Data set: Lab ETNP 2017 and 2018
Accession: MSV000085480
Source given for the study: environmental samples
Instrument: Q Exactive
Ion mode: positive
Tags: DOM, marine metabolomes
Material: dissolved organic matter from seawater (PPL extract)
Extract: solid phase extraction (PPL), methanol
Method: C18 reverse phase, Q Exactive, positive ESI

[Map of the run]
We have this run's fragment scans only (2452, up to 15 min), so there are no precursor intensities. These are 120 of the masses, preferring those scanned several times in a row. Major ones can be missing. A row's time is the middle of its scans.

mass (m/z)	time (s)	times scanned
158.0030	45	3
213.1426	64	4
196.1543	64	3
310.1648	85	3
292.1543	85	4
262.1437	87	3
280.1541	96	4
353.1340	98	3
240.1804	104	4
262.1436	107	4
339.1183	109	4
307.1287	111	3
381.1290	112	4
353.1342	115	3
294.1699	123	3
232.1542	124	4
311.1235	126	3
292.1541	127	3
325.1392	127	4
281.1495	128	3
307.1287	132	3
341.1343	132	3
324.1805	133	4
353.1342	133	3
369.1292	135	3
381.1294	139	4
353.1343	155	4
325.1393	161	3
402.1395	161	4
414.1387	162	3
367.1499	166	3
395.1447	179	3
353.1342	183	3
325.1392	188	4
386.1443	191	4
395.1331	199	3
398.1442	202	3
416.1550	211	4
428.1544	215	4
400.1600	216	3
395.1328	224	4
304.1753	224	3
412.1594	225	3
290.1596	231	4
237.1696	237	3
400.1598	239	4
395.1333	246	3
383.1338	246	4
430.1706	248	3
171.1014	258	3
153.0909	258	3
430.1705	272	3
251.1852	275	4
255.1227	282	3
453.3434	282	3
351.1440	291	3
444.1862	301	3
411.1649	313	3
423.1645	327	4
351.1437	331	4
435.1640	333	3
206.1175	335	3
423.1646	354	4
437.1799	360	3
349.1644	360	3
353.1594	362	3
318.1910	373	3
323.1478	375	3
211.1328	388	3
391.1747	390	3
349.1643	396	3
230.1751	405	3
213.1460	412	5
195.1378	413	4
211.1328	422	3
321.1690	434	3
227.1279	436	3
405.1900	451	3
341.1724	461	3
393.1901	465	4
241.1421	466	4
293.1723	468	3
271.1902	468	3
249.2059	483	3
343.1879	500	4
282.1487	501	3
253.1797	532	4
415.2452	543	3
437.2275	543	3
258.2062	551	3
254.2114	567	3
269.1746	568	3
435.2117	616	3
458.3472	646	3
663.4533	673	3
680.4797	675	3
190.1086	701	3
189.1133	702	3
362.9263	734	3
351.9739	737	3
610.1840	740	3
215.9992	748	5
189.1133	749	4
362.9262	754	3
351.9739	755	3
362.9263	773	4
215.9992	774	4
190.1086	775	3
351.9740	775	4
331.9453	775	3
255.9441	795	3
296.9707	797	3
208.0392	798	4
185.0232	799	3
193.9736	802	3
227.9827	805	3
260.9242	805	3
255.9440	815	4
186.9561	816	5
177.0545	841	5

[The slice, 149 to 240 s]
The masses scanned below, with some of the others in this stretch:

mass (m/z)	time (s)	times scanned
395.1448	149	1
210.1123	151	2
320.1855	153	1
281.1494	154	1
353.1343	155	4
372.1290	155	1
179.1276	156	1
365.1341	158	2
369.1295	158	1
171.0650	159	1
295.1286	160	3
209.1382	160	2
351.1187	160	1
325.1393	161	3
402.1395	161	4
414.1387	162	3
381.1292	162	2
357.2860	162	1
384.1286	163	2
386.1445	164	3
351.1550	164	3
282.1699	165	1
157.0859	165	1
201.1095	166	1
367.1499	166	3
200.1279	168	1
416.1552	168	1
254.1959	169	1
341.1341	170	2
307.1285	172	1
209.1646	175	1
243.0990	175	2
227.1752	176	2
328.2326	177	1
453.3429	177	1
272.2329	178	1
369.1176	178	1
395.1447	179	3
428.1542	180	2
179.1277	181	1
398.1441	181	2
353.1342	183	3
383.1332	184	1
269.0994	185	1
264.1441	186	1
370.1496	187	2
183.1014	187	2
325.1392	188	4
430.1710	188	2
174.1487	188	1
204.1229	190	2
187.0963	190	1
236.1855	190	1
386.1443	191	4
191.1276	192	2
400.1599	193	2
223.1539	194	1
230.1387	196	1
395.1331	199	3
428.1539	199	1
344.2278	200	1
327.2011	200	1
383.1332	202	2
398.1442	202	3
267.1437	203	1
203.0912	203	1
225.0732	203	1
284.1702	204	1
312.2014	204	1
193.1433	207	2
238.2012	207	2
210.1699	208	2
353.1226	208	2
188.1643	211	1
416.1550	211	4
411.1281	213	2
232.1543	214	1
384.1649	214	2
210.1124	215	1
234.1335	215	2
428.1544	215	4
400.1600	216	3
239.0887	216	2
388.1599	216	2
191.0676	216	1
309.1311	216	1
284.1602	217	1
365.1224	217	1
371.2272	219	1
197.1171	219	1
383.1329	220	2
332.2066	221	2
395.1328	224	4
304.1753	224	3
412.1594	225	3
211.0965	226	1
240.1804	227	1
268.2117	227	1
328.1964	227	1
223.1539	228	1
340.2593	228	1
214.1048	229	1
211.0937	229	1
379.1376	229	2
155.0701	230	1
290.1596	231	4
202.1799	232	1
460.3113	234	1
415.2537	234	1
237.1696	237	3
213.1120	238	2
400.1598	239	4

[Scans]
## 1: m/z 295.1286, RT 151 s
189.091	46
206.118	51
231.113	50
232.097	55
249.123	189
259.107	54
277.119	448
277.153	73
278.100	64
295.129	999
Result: Composition C14H19N2O5+; not identified further.
Peak formulas, by exact mass: m/z 189.091 C12H13O2+ | m/z 206.118 C12H16NO2+ (loss of C2H3NO3) | m/z 231.113 C13H15N2O2+ (loss of CH2O2 + H2O) | m/z 232.097 C13H14NO3+ (loss of CH5NO2) | m/z 249.123 C13H17N2O3+ (loss of CH2O2) | m/z 259.107 C14H15N2O3+ (loss of 2 H2O) | m/z 277.119 C14H17N2O4+ (loss of H2O) | m/z 295.129 C14H19N2O5+ (precursor)

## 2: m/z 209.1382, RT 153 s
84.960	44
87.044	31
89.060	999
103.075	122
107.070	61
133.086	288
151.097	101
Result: C9H21O5+; most likely C9H20O5 as [M+H]+. No structure assigned.
Peak formulas, by exact mass: m/z 89.060 C4H9O2+ | m/z 103.075 C5H11O2+ | m/z 107.070 C4H11O3+ | m/z 133.086 C6H13O3+ (loss of C3H8O2) | m/z 151.097 C6H15O4+ (loss of C3H6O)
Ranked candidates for C9H20O5 [M+H]+: 2-[2-[2-(2-hydroxyethoxy)ethoxy]ethoxy]propan-1-ol, CC(CO)OCCOCCOCCO (in silico) (0.16) | COCCOCCOCCOCCO (0.06) | something else (0.78)

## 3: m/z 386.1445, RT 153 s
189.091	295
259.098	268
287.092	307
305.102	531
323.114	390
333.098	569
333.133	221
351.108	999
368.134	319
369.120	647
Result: Composition C17H24NO9+; not identified further.
Peak formulas, by exact mass: m/z 189.091 C12H13O2+ | m/z 287.092 C16H15O5+ | m/z 305.102 C16H17O6+ | m/z 333.098 C17H17O7+ (loss of 2 H2O + NH3) | m/z 351.108 C17H19O8+ (loss of H2O + NH3) | m/z 368.134 C17H22NO8+ (loss of H2O)

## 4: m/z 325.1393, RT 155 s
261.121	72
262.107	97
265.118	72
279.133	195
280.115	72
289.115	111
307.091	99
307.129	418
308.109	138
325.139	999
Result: Composition C15H21N2O6+; not identified further.
Peak formulas, by exact mass: m/z 262.107 C14H16NO4+ (loss of CH5NO2) | m/z 265.118 C13H17N2O4+ (loss of C2H4O2) | m/z 279.133 C14H19N2O4+ (loss of CH2O2) | m/z 307.129 C15H19N2O5+ (loss of H2O) | m/z 325.139 C15H21N2O6+ (precursor)

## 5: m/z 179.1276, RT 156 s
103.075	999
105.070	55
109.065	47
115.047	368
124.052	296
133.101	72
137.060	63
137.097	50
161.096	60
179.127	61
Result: C8H19O4+; most likely C8H18O4 as [M+H]+. No structure assigned.
Peak formulas, by exact mass: m/z 103.075 C5H11O2+ (loss of C3H8O2) | m/z 109.065 C7H9O+ | m/z 179.127 C8H19O4+ (precursor)
Ranked candidates for C8H18O4 [M+H]+: 2-(2-(2-ethoxyethoxy)ethoxy)ethanol, COCCOCCOCCOC (0.13) | 3-[3-(2-hydroxyethoxy)propoxy]propan-1-ol, OCCCOCCCOCCO (0.04) | something else (0.83)

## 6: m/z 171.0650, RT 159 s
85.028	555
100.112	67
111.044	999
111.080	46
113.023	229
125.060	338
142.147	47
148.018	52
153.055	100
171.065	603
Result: C8H11O4+; most likely C8H10O4 as [M+H]+. No structure assigned. A better scan would help confirm this.
Peak formulas, by exact mass: m/z 85.028 C4H5O2+ (loss of C4H6O2) | m/z 111.044 C6H7O2+ (loss of C2H4O2) | m/z 113.023 C5H5O3+ (loss of C3H6O) | m/z 125.060 C7H9O2+ (loss of CH2O2) | m/z 153.055 C8H9O3+ (loss of H2O) | m/z 171.065 C8H11O4+ (precursor)

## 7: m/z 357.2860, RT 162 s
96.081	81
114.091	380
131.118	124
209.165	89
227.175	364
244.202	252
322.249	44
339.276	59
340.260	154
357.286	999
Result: C18H37N4O3+; most likely C18H36N4O3 as [M+H]+. No structure assigned.
Peak formulas, by exact mass: m/z 96.081 C6H10N+ | m/z 114.091 C6H12NO+ | m/z 131.118 C6H15N2O+ | m/z 209.165 C12H21N2O+ | m/z 227.175 C12H23N2O2+ | m/z 244.202 C12H26N3O2+ | m/z 322.249 C18H32N3O2+ (loss of H2O + NH3) | m/z 339.276 C18H35N4O2+ (loss of H2O) | m/z 340.260 C18H34N3O3+ (loss of NH3) | m/z 357.286 C18H37N4O3+ (precursor)
Ranked candidates for C18H36N4O3 [M+H]+: NCCCCCC(=O)NCCCCCC(=O)NCCCCCC(N)=O (in silico) (0.21) | something else (0.79)

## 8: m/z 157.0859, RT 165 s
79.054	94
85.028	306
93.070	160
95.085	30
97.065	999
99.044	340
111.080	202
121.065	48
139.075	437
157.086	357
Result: C8H13O3+; most likely C8H12O3 as [M+H]+. No structure assigned.
Peak formulas, by exact mass: m/z 79.054 C6H7+ (loss of C2H6O3) | m/z 85.028 C4H5O2+ (loss of C4H8O) | m/z 93.070 C7H9+ (loss of CH2O2 + H2O) | m/z 97.065 C6H9O+ (loss of C2H4O2) | m/z 99.044 C5H7O2+ (loss of C3H6O) | m/z 111.080 C7H11O+ (loss of CH2O2) | m/z 121.065 C8H9O+ (loss of 2 H2O) | m/z 139.075 C8H11O2+ (loss of H2O) | m/z 157.086 C8H13O3+ (precursor)
Ranked candidates for C8H12O3 [M+H]+: 4-(3-oxobutyl)oxolan-2-one, CC(=O)CCC1COC(=O)C1 (0.07) | 5-(3-oxobutyl)oxolan-2-one, CC(=O)CCC1CCC(=O)O1 (0.07) | 5,5-dimethyl-3,3a,6,6a-tetrahydrofuro[3,2-b]furan-2-one, CC1(C)CC2OC(=O)CC2O1 (0.06) | something else (0.80)

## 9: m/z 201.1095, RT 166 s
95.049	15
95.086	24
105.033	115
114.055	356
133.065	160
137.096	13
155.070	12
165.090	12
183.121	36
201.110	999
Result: Formula: undetermined. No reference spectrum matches.

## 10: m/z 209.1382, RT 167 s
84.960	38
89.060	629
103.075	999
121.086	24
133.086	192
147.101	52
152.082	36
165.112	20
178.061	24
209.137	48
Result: Composition C9H21O5+; not identified further.
Peak formulas, by exact mass: m/z 89.060 C4H9O2+ | m/z 103.075 C5H11O2+ | m/z 133.086 C6H13O3+ (loss of C3H8O2) | m/z 147.101 C7H15O3+ (loss of C2H6O2) | m/z 209.137 C9H21O5+ (precursor)

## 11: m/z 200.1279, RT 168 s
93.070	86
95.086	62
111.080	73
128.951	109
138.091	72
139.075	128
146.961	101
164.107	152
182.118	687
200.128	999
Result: Composition C10H18NO3+; not identified further.
Peak formulas, by exact mass: m/z 93.070 C7H9+ | m/z 95.086 C7H11+ | m/z 111.080 C7H11O+ (loss of C3H7NO2) | m/z 138.091 C8H12NO+ (loss of C2H6O2) | m/z 139.075 C8H11O2+ (loss of C2H7NO) | m/z 164.107 C10H14NO+ (loss of 2 H2O) | m/z 182.118 C10H16NO2+ (loss of H2O) | m/z 200.128 C10H18NO3+ (precursor)
Ranked candidates for C10H19NO4 [M+H-H2O]+: O=C(O)CCCCCCC(=O)NCCO (in silico) (0.08) | NCCOC(=O)CCCCCCC(=O)O (in silico) (0.03) | something else (0.89)

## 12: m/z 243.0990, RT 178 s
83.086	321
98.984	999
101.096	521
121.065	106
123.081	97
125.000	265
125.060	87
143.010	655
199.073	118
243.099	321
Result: [M+H]+ of C8H19O6P; best candidate, uncertain: 2-butoxyethyl 2-hydroxyethyl hydrogen phosphate, CCCCOCCOP(=O)(O)OCCO.
Peak formulas, by exact mass: m/z 83.086 C6H11+ | m/z 98.984 H4O4P+ | m/z 101.096 C6H13O+ | m/z 121.065 C8H9O+ | m/z 123.081 C8H11O+ | m/z 125.000 C2H6O4P+ | m/z 125.060 C7H9O2+ | m/z 143.010 C2H8O5P+ | m/z 199.073 C6H16O5P+ (loss of C2H4O) | m/z 243.099 C8H20O6P+ (precursor)
Ranked candidates for C8H19O6P [M+H]+: 2-butoxyethyl 2-hydroxyethyl hydrogen phosphate, CCCCOCCOP(=O)(O)OCCO (0.60) | something else (0.40)

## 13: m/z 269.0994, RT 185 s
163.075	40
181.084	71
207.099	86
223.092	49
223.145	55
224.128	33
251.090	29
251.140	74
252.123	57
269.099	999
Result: Composition C11H18NaO6+; not identified further. This ion alone may not settle the call.

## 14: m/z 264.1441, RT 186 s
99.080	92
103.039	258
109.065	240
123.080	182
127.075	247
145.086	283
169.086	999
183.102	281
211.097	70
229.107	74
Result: Composition C11H22NO6+; not identified further.
Peak formulas, by exact mass: m/z 99.080 C6H11O+ | m/z 103.039 C4H7O3+ | m/z 109.065 C7H9O+ | m/z 123.080 C8H11O+ | m/z 127.075 C7H11O2+ | m/z 145.086 C7H13O3+ | m/z 169.086 C9H13O3+ | m/z 183.102 C10H15O3+ | m/z 211.097 C11H15O4+ (loss of 2 H2O + NH3) | m/z 229.107 C11H17O5+ (loss of H2O + NH3)

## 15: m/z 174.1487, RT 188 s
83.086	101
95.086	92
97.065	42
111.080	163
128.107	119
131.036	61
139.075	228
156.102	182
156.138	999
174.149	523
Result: C9H20NO2+; most likely C9H19NO2 as [M+H]+. No structure assigned.
Peak formulas, by exact mass: m/z 83.086 C6H11+ (loss of C3H9NO2) | m/z 95.086 C7H11+ | m/z 97.065 C6H9O+ | m/z 111.080 C7H11O+ | m/z 128.107 C7H14NO+ (loss of C2H6O) | m/z 156.138 C9H18NO+ (loss of H2O) | m/z 174.149 C9H20NO2+ (precursor)

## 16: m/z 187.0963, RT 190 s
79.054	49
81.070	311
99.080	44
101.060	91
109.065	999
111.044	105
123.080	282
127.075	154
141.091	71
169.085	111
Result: Composition C9H15O4+; not identified further.
Peak formulas, by exact mass: m/z 79.054 C6H7+ | m/z 81.070 C6H9+ | m/z 99.080 C6H11O+ (loss of C3H4O3) | m/z 101.060 C5H9O2+ (loss of C4H6O2) | m/z 109.065 C7H9O+ (loss of C2H6O3) | m/z 111.044 C6H7O2+ (loss of C3H8O2) | m/z 123.080 C8H11O+ (loss of CH2O2 + H2O) | m/z 127.075 C7H11O2+ (loss of C2H4O2) | m/z 141.091 C8H13O2+ (loss of CH2O2) | m/z 169.085 C9H13O3+ (loss of H2O)

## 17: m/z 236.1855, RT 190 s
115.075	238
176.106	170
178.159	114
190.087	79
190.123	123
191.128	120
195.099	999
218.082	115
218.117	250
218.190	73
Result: Ion formula probably C11H26NO4+. The call may need more than this one scan.

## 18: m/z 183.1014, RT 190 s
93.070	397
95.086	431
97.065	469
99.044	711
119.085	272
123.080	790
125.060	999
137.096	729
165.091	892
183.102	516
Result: Composition C10H15O3+; not identified further.
Peak formulas, by exact mass: m/z 93.070 C7H9+ (loss of C3H6O3) | m/z 95.086 C7H11+ (loss of C3H4O3) | m/z 97.065 C6H9O+ (loss of C4H6O2) | m/z 99.044 C5H7O2+ (loss of C5H8O) | m/z 119.085 C9H11+ (loss of CH2O2 + H2O) | m/z 123.080 C8H11O+ (loss of C2H4O2) | m/z 125.060 C7H9O2+ (loss of C3H6O) | m/z 137.096 C9H13O+ (loss of CH2O2) | m/z 165.091 C10H13O2+ (loss of H2O) | m/z 183.102 C10H15O3+ (precursor)

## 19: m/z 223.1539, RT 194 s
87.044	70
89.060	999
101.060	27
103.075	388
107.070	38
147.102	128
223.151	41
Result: Composition C10H23O5+; not identified further.
Peak formulas, by exact mass: m/z 87.044 C4H7O2+ | m/z 89.060 C4H9O2+ | m/z 103.075 C5H11O2+ | m/z 147.102 C7H15O3+ (loss of C3H8O2) | m/z 223.151 C10H23O5+ (precursor)

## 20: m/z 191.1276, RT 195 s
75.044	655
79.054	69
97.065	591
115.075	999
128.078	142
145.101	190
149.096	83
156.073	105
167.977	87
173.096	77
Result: Composition C9H19O4+; not identified further.
Peak formulas, by exact mass: m/z 75.044 C3H7O2+ | m/z 79.054 C6H7+ | m/z 97.065 C6H9O+ | m/z 115.075 C6H11O2+ (loss of C3H8O2)

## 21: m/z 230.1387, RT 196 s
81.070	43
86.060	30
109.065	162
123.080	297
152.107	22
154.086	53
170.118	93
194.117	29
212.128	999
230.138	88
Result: Composition C11H20NO4+; not identified further.
Peak formulas, by exact mass: m/z 81.070 C6H9+ | m/z 109.065 C7H9O+ | m/z 123.080 C8H11O+ | m/z 154.086 C8H12NO2+ (loss of C3H8O2) | m/z 170.118 C9H16NO2+ (loss of C2H4O2) | m/z 212.128 C11H18NO3+ (loss of H2O) | m/z 230.138 C11H20NO4+ (precursor)
Ranked candidates for C11H19NO4 [M+H]+: O=C(O)CC1(CC(=O)NCCO)CCCC1 (0.28) | something else (0.72)

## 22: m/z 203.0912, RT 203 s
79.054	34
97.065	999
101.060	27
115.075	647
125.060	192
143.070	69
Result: Composition C9H15O5+; not identified further.
Peak formulas, by exact mass: m/z 97.065 C6H9O+ | m/z 115.075 C6H11O2+ (loss of C3H4O3) | m/z 125.060 C7H9O2+ (loss of C2H6O3) | m/z 143.070 C7H11O3+ (loss of C2H4O2)

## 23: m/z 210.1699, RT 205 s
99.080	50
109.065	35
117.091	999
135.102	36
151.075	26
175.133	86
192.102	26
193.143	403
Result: C9H24NO4+; most likely C9H20O4 as [M+NH4]+. No structure assigned. Class: Organooxygen compounds.
Peak formulas, by exact mass: m/z 99.080 C6H11O+ | m/z 117.091 C6H13O2+ | m/z 175.133 C9H19O3+ (loss of H2O + NH3) | m/z 193.143 C9H21O4+ (loss of NH3)
Ranked candidates for C9H20O4 [M+NH4]+: 1-[2-(2-hydroxypropoxy)propoxy]propan-2-ol, CC(O)COCC(C)OCC(C)O (0.12) | 3-[3-(3-hydroxypropoxy)propoxy]propan-1-ol, OCCCOCCCOCCCO (0.08) | something else (0.80)

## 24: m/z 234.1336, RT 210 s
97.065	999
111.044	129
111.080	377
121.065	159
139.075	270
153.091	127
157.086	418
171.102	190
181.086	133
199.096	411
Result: Composition C10H20NO5+; not identified further.
Peak formulas, by exact mass: m/z 97.065 C6H9O+ | m/z 111.044 C6H7O2+ | m/z 111.080 C7H11O+ | m/z 121.065 C8H9O+ | m/z 139.075 C8H11O2+ | m/z 153.091 C9H13O2+ | m/z 157.086 C8H13O3+ (loss of C2H7NO2) | m/z 171.102 C9H15O3+ (loss of CH5NO2) | m/z 181.086 C10H13O3+ (loss of 2 H2O + NH3) | m/z 199.096 C10H15O4+ (loss of H2O + NH3)

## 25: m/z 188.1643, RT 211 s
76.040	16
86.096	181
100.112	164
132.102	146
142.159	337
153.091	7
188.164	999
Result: C10H22NO2+; most likely C10H21NO2 as [M+H]+. No structure assigned.
Peak formulas, by exact mass: m/z 76.040 C2H6NO2+ | m/z 86.096 C5H12N+ | m/z 100.112 C6H14N+ (loss of C4H8O2) | m/z 132.102 C6H14NO2+ (loss of C4H8) | m/z 142.159 C9H20N+ (loss of CH2O2) | m/z 188.164 C10H22NO2+ (precursor)
Ranked candidates for C10H21NO2 [M+H]+: 2-(dibutylamino)acetic acid, CCCCN(CCCC)CC(=O)O (0.36) | something else (0.64)

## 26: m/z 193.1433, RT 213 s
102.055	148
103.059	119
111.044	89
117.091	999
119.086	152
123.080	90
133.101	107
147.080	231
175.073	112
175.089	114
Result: Comes out with scan 23, and together they fit one molecule, C9H20O4, as [M+NH4]+ there and [M+H]+ here. The ion is then C9H21O4+.
Peak formulas, by exact mass: m/z 117.091 C6H13O2+ (loss of C3H8O2) | m/z 123.080 C8H11O+

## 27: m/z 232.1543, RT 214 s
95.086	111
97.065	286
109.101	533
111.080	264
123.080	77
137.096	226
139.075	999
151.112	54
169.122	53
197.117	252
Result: Composition C11H22NO4+; not identified further.
Peak formulas, by exact mass: m/z 95.086 C7H11+ | m/z 97.065 C6H9O+ | m/z 109.101 C8H13+ | m/z 111.080 C7H11O+ | m/z 123.080 C8H11O+ | m/z 137.096 C9H13O+ | m/z 139.075 C8H11O2+ | m/z 151.112 C10H15O+ | m/z 169.122 C10H17O2+ (loss of CH5NO2) | m/z 197.117 C11H17O3+ (loss of H2O + NH3)

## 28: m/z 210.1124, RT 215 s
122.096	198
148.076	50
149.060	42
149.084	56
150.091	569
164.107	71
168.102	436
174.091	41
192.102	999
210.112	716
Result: C11H16NO3+; most likely C11H15NO3 as [M+H]+. No structure assigned.
Peak formulas, by exact mass: m/z 122.096 C8H12N+ (loss of C3H4O3) | m/z 148.076 C9H10NO+ (loss of C2H6O2) | m/z 149.060 C9H9O2+ (loss of C2H7NO) | m/z 150.091 C9H12NO+ (loss of C2H4O2) | m/z 164.107 C10H14NO+ (loss of CH2O2) | m/z 168.102 C9H14NO2+ (loss of C2H2O) | m/z 174.091 C11H12NO+ (loss of 2 H2O) | m/z 192.102 C11H14NO2+ (loss of H2O) | m/z 210.112 C11H16NO3+ (precursor)

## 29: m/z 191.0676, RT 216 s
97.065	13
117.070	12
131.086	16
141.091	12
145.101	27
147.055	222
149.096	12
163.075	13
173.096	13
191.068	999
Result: Composition C9H12NaO3+; not identified further. This ion alone may not settle the call.

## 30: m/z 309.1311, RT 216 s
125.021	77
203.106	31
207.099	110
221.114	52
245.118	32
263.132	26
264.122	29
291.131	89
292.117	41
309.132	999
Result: C14H22NaO6+; most likely C14H22O6 as [M+Na]+. No structure assigned. This ion alone may not settle the call.
Peak formulas, by exact mass: m/z 125.021 C4H6NaO3+ | m/z 203.106 C13H15O2+ | m/z 207.099 C10H16NaO3+ | m/z 221.114 C11H18NaO3+ (loss of C3H4O3) | m/z 309.132 C14H22NaO6+ (precursor)

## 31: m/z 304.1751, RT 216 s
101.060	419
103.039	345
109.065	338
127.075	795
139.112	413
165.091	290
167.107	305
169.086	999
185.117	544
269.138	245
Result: C14H26NO6+; most likely C14H22O6 as [M+NH4]+. No structure assigned.
Peak formulas, by exact mass: m/z 101.060 C5H9O2+ | m/z 103.039 C4H7O3+ | m/z 109.065 C7H9O+ | m/z 127.075 C7H11O2+ | m/z 139.112 C9H15O+ | m/z 165.091 C10H13O2+ | m/z 167.107 C10H15O2+ | m/z 169.086 C9H13O3+ | m/z 185.117 C10H17O3+ | m/z 269.138 C14H21O5+ (loss of H2O + NH3)

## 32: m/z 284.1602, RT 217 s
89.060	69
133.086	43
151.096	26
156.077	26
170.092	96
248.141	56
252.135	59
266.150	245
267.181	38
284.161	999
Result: Composition C13H22N3O4+; not identified further.
Peak formulas, by exact mass: m/z 89.060 C4H9O2+ | m/z 133.086 C6H13O3+ | m/z 151.096 C6H15O4+ | m/z 156.077 C6H10N3O2+ | m/z 170.092 C7H12N3O2+ | m/z 266.150 C13H20N3O3+ (loss of H2O) | m/z 284.161 C13H22N3O4+ (precursor)

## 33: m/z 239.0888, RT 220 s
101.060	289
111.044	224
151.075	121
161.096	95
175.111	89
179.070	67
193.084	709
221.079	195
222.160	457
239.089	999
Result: C10H16NaO5+; most likely C10H16O5 as [M+Na]+. No structure assigned.
Peak formulas, by exact mass: m/z 101.060 C5H9O2+ | m/z 111.044 C6H7O2+ | m/z 151.075 C9H11O2+ | m/z 179.070 C10H11O3+ | m/z 193.084 C9H14NaO3+ (loss of CH2O2) | m/z 221.079 C10H14NaO4+ (loss of H2O) | m/z 239.089 C10H16NaO5+ (precursor)

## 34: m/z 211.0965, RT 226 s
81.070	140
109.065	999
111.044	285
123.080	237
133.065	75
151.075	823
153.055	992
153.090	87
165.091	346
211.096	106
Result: C11H15O4+; most likely C11H14O4 as [M+H]+. No structure assigned.
Peak formulas, by exact mass: m/z 81.070 C6H9+ | m/z 109.065 C7H9O+ | m/z 111.044 C6H7O2+ | m/z 123.080 C8H11O+ (loss of C3H4O3) | m/z 133.065 C9H9O+ (loss of C2H6O3) | m/z 151.075 C9H11O2+ (loss of C2H4O2) | m/z 153.055 C8H9O3+ (loss of C3H6O) | m/z 153.090 C9H13O2+ (loss of C2H2O2) | m/z 165.091 C10H13O2+ (loss of CH2O2) | m/z 211.096 C11H15O4+ (precursor)

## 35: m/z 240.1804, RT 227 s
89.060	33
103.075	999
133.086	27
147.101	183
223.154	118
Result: [M+NH4]+ of C10H22O5, probably Tetraglyme, COCCOCCOCCOCCOC.
Peak formulas, by exact mass: m/z 103.075 C5H11O2+ (piece *CCOCCOC) | m/z 147.101 C7H15O3+ (piece *CCOCCOCCOC) | m/z 223.154 C10H23O5+ (loss of NH3)
Ranked candidates for C10H22O5 [M+NH4]+: Tetraglyme, COCCOCCOCCOCCOC (0.87) | something else (0.13)

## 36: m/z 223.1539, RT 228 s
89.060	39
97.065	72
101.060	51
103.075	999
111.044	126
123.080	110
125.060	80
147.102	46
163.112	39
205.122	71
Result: Appears at about the same time as scan 35, and together they fit one molecule, C10H22O5, as [M+NH4]+ there and [M+H]+ here. Tentatively Tetraglyme, COCCOCCOCCOCCOC or a related isomer (C10H22O5, [M+H]+).
Peak formulas, by exact mass: m/z 97.065 C6H9O+ | m/z 101.060 C5H9O2+ | m/z 103.075 C5H11O2+ | m/z 111.044 C6H7O2+ | m/z 123.080 C8H11O+ | m/z 125.060 C7H9O2+ | m/z 147.102 C7H15O3+ (loss of C3H8O2)

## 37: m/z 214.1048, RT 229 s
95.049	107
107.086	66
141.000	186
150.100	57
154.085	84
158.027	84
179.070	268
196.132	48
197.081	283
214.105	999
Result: Ion formula probably C8H17NNaO4+. This ion alone may not settle the call.

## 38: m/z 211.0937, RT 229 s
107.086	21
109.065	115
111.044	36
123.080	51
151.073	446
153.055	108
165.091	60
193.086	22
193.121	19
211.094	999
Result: C9H16NaO4+; most likely C9H16O4 as [M+Na]+. No structure assigned. This ion alone may not settle the call.
Peak formulas, by exact mass: m/z 107.086 C8H11+ | m/z 109.065 C7H9O+ | m/z 111.044 C6H7O2+ | m/z 123.080 C8H11O+ | m/z 151.073 C7H12NaO2+ (loss of C2H4O2) | m/z 211.094 C9H16NaO4+ (precursor)

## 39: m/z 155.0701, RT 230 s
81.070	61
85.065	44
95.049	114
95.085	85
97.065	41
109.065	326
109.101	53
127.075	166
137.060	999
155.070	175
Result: Composition C8H11O3+; not identified further.
Peak formulas, by exact mass: m/z 81.070 C6H9+ (loss of C2H2O3) | m/z 85.065 C5H9O+ (loss of C3H2O2) | m/z 95.049 C6H7O+ (loss of C2H4O2) | m/z 97.065 C6H9O+ (loss of C2H2O2) | m/z 109.065 C7H9O+ (loss of CH2O2) | m/z 127.075 C7H11O2+ (loss of CO) | m/z 137.060 C8H9O2+ (loss of H2O) | m/z 155.070 C8H11O3+ (precursor)

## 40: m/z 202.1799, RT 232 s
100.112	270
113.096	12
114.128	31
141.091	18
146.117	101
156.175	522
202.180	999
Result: C11H24NO2+; most likely C11H23NO2 as [M+H]+. No structure assigned.
Peak formulas, by exact mass: m/z 100.112 C6H14N+ | m/z 114.128 C7H16N+ (loss of C4H8O2) | m/z 146.117 C7H16NO2+ (loss of C4H8) | m/z 156.175 C10H22N+ (loss of CH2O2) | m/z 202.180 C11H24NO2+ (precursor)
Ranked candidates for C11H23NO2 [M+H]+: CCCCCC(NCCCC)C(=O)O (in silico) (0.17) | 2-(2-methylpropylamino)heptanoic acid, CCCCCC(NCC(C)C)C(=O)O (0.10) | something else (0.73)

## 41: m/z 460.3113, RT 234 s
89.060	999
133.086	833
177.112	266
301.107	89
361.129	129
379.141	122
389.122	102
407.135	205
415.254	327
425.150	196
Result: C20H46NO10+; most likely C20H42O10 as [M+NH4]+. No structure assigned.
Peak formulas, by exact mass: m/z 89.060 C4H9O2+ | m/z 133.086 C6H13O3+ | m/z 177.112 C8H17O4+ | m/z 415.254 C18H39O10+ (loss of C2H7N)

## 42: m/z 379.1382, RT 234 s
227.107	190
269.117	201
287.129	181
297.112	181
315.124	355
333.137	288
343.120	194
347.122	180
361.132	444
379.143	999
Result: Formula: undetermined. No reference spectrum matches.

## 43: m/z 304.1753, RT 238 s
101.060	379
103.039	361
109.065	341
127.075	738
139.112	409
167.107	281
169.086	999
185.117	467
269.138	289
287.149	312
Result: C14H26NO6+; most likely C14H22O6 as [M+NH4]+. No structure assigned.
Peak formulas, by exact mass: m/z 101.060 C5H9O2+ | m/z 103.039 C4H7O3+ | m/z 109.065 C7H9O+ | m/z 127.075 C7H11O2+ | m/z 139.112 C9H15O+ | m/z 167.107 C10H15O2+ | m/z 169.086 C9H13O3+ | m/z 185.117 C10H17O3+ | m/z 269.138 C14H21O5+ (loss of H2O + NH3) | m/z 287.149 C14H23O6+ (loss of NH3)

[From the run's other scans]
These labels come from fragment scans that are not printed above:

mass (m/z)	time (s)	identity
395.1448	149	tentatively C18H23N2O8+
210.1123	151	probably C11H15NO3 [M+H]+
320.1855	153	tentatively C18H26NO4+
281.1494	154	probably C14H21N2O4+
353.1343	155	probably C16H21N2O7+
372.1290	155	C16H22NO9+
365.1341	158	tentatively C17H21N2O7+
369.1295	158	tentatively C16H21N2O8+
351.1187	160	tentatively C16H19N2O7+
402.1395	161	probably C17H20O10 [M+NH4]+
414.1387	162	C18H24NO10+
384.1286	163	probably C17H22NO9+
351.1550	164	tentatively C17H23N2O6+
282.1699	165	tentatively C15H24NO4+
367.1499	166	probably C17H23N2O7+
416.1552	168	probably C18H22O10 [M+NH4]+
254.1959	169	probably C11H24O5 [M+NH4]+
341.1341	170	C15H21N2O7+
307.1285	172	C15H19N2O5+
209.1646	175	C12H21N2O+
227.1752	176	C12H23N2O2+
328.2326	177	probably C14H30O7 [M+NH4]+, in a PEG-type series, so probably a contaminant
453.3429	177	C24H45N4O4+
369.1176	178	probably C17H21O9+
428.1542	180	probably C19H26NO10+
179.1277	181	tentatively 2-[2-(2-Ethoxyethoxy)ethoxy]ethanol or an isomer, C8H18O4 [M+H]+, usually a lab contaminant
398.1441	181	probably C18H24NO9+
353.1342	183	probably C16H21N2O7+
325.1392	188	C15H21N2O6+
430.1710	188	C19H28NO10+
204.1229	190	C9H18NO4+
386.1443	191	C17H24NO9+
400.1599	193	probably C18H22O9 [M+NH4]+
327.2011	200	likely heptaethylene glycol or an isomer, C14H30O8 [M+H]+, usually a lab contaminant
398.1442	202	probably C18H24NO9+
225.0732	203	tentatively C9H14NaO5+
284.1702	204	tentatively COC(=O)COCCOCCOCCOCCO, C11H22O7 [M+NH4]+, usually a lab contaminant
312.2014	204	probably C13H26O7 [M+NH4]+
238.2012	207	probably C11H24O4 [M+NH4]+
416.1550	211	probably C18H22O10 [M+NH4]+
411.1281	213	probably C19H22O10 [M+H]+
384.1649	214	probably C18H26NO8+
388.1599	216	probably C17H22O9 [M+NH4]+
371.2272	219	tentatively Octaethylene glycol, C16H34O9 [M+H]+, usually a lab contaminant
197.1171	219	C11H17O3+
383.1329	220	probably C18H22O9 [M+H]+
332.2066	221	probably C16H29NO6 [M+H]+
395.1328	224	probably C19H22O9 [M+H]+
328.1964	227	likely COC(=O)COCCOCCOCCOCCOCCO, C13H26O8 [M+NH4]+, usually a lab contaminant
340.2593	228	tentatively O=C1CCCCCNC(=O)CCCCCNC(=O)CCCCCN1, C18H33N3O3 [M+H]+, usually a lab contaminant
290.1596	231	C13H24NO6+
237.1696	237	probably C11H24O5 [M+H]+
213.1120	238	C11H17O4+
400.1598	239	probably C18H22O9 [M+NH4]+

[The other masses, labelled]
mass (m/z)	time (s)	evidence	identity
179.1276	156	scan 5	probably C8H18O4 [M+H]+
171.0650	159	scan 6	probably C8H10O4 [M+H]+
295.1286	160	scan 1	C14H19N2O5+
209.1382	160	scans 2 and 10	probably C9H20O5 [M+H]+
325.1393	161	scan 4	C15H21N2O6+
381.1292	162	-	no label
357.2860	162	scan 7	probably C18H36N4O3 [M+H]+
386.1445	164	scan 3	C17H24NO9+
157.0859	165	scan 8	probably C8H12O3 [M+H]+
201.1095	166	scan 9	no label
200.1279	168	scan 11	C10H18NO3+
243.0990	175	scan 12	tentatively 2-butoxyethyl 2-hydroxyethyl hydrogen phosphate, C8H19O6P [M+H]+, usually a lab contaminant
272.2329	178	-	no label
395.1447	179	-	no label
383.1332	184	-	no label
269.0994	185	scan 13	probably C11H18NaO6+
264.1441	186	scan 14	C11H22NO6+
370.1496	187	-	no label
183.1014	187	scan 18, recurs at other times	C10H15O3+ (perhaps background, or a peak's tail)
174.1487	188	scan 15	probably C9H19NO2 [M+H]+
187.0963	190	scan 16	C9H15O4+
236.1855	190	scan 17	tentatively C11H26NO4+
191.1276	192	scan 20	C9H19O4+
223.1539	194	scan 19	C10H23O5+
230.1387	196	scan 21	C11H20NO4+
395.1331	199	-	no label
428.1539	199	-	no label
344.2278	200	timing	probably [M+NH4]+ of the molecule that gives 327.2011 (likely heptaethylene glycol or an isomer), usually a lab contaminant
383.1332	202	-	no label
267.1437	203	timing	probably [M+H]+ of the molecule that gives 284.1702 (tentatively COC(=O)COCCOCCOCCOCCO), usually a lab contaminant
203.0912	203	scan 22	C9H15O5+
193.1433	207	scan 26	probably C9H20O4 [M+H]+
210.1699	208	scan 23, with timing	probably [M+NH4]+ of the molecule that gives 193.1433 (C9H20O4)
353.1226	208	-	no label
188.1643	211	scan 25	probably C10H21NO2 [M+H]+
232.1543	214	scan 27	C11H22NO4+
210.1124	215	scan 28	probably C11H15NO3 [M+H]+
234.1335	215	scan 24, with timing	probably [M+NH4]+ of the molecule that gives 239.0887 (C10H16O5)
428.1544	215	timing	probably [M+NH4]+ of the molecule that gives 411.1281 (C19H22O10)
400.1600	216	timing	probably [M+NH4]+ of the molecule that gives 383.1329 (C18H22O9)
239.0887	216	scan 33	probably C10H16O5 [M+Na]+
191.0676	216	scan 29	probably C9H12NaO3+
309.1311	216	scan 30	probably C14H22O6 [M+Na]+
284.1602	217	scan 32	C13H22N3O4+
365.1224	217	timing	probably [M+H-H2O]+ of the molecule that gives 383.1329 (C18H22O9)
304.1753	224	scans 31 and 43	probably C14H22O6 [M+NH4]+
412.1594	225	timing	probably [M+NH4]+ of the molecule that gives 395.1328 (C19H22O9)
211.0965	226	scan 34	probably C11H14O4 [M+H]+
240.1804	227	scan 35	likely Tetraglyme, C10H22O5 [M+NH4]+, usually a lab contaminant
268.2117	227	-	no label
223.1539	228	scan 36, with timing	probably [M+H]+ of the molecule that gives 240.1804 (likely Tetraglyme), usually a lab contaminant
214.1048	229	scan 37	tentatively C8H17NNaO4+
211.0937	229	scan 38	probably C9H16O4 [M+Na]+
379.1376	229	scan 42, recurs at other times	no label (perhaps background, or a peak's tail)
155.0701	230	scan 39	C8H11O3+
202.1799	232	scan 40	probably C11H23NO2 [M+H]+
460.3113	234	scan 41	probably C20H42O10 [M+NH4]+, in a PEG-type series, so probably a contaminant
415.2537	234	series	probably a PEG-type polymer or detergent, in a series with steps of C2H4O

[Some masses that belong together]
- At 200 s, 2 masses probably come from one molecule, likely heptaethylene glycol or an isomer (C14H30O8), usually a lab contaminant: 327.2011 [M+H]+ and 344.2278 [M+NH4]+.
- At 204 s, 2 masses probably come from one molecule, tentatively COC(=O)COCCOCCOCCOCCO (C11H22O7), usually a lab contaminant: 284.1702 [M+NH4]+ and 267.1437 [M+H]+.
- At 207 s, 2 masses probably come from one molecule, C9H20O4: 193.1433 [M+H]+ and 210.1699 [M+NH4]+.
- At 213 s, 2 masses probably come from one molecule, C19H22O10: 411.1281 [M+H]+ and 428.1544 [M+NH4]+.
- At 216 s, 2 masses probably come from one molecule, C10H16O5: 239.0887 [M+Na]+ and 234.1335 [M+NH4]+.
- At 220 s, 3 masses probably come from one molecule, C18H22O9: 383.1329 [M+H]+, 400.1600 [M+NH4]+ and 365.1224 [M+H-H2O]+.
- At 224 s, 2 masses probably come from one molecule, C19H22O9: 395.1328 [M+H]+ and 412.1594 [M+NH4]+.
- At 227 s, 2 masses probably come from one molecule, likely Tetraglyme (C10H22O5), usually a lab contaminant: 240.1804 [M+NH4]+ and 223.1539 [M+H]+.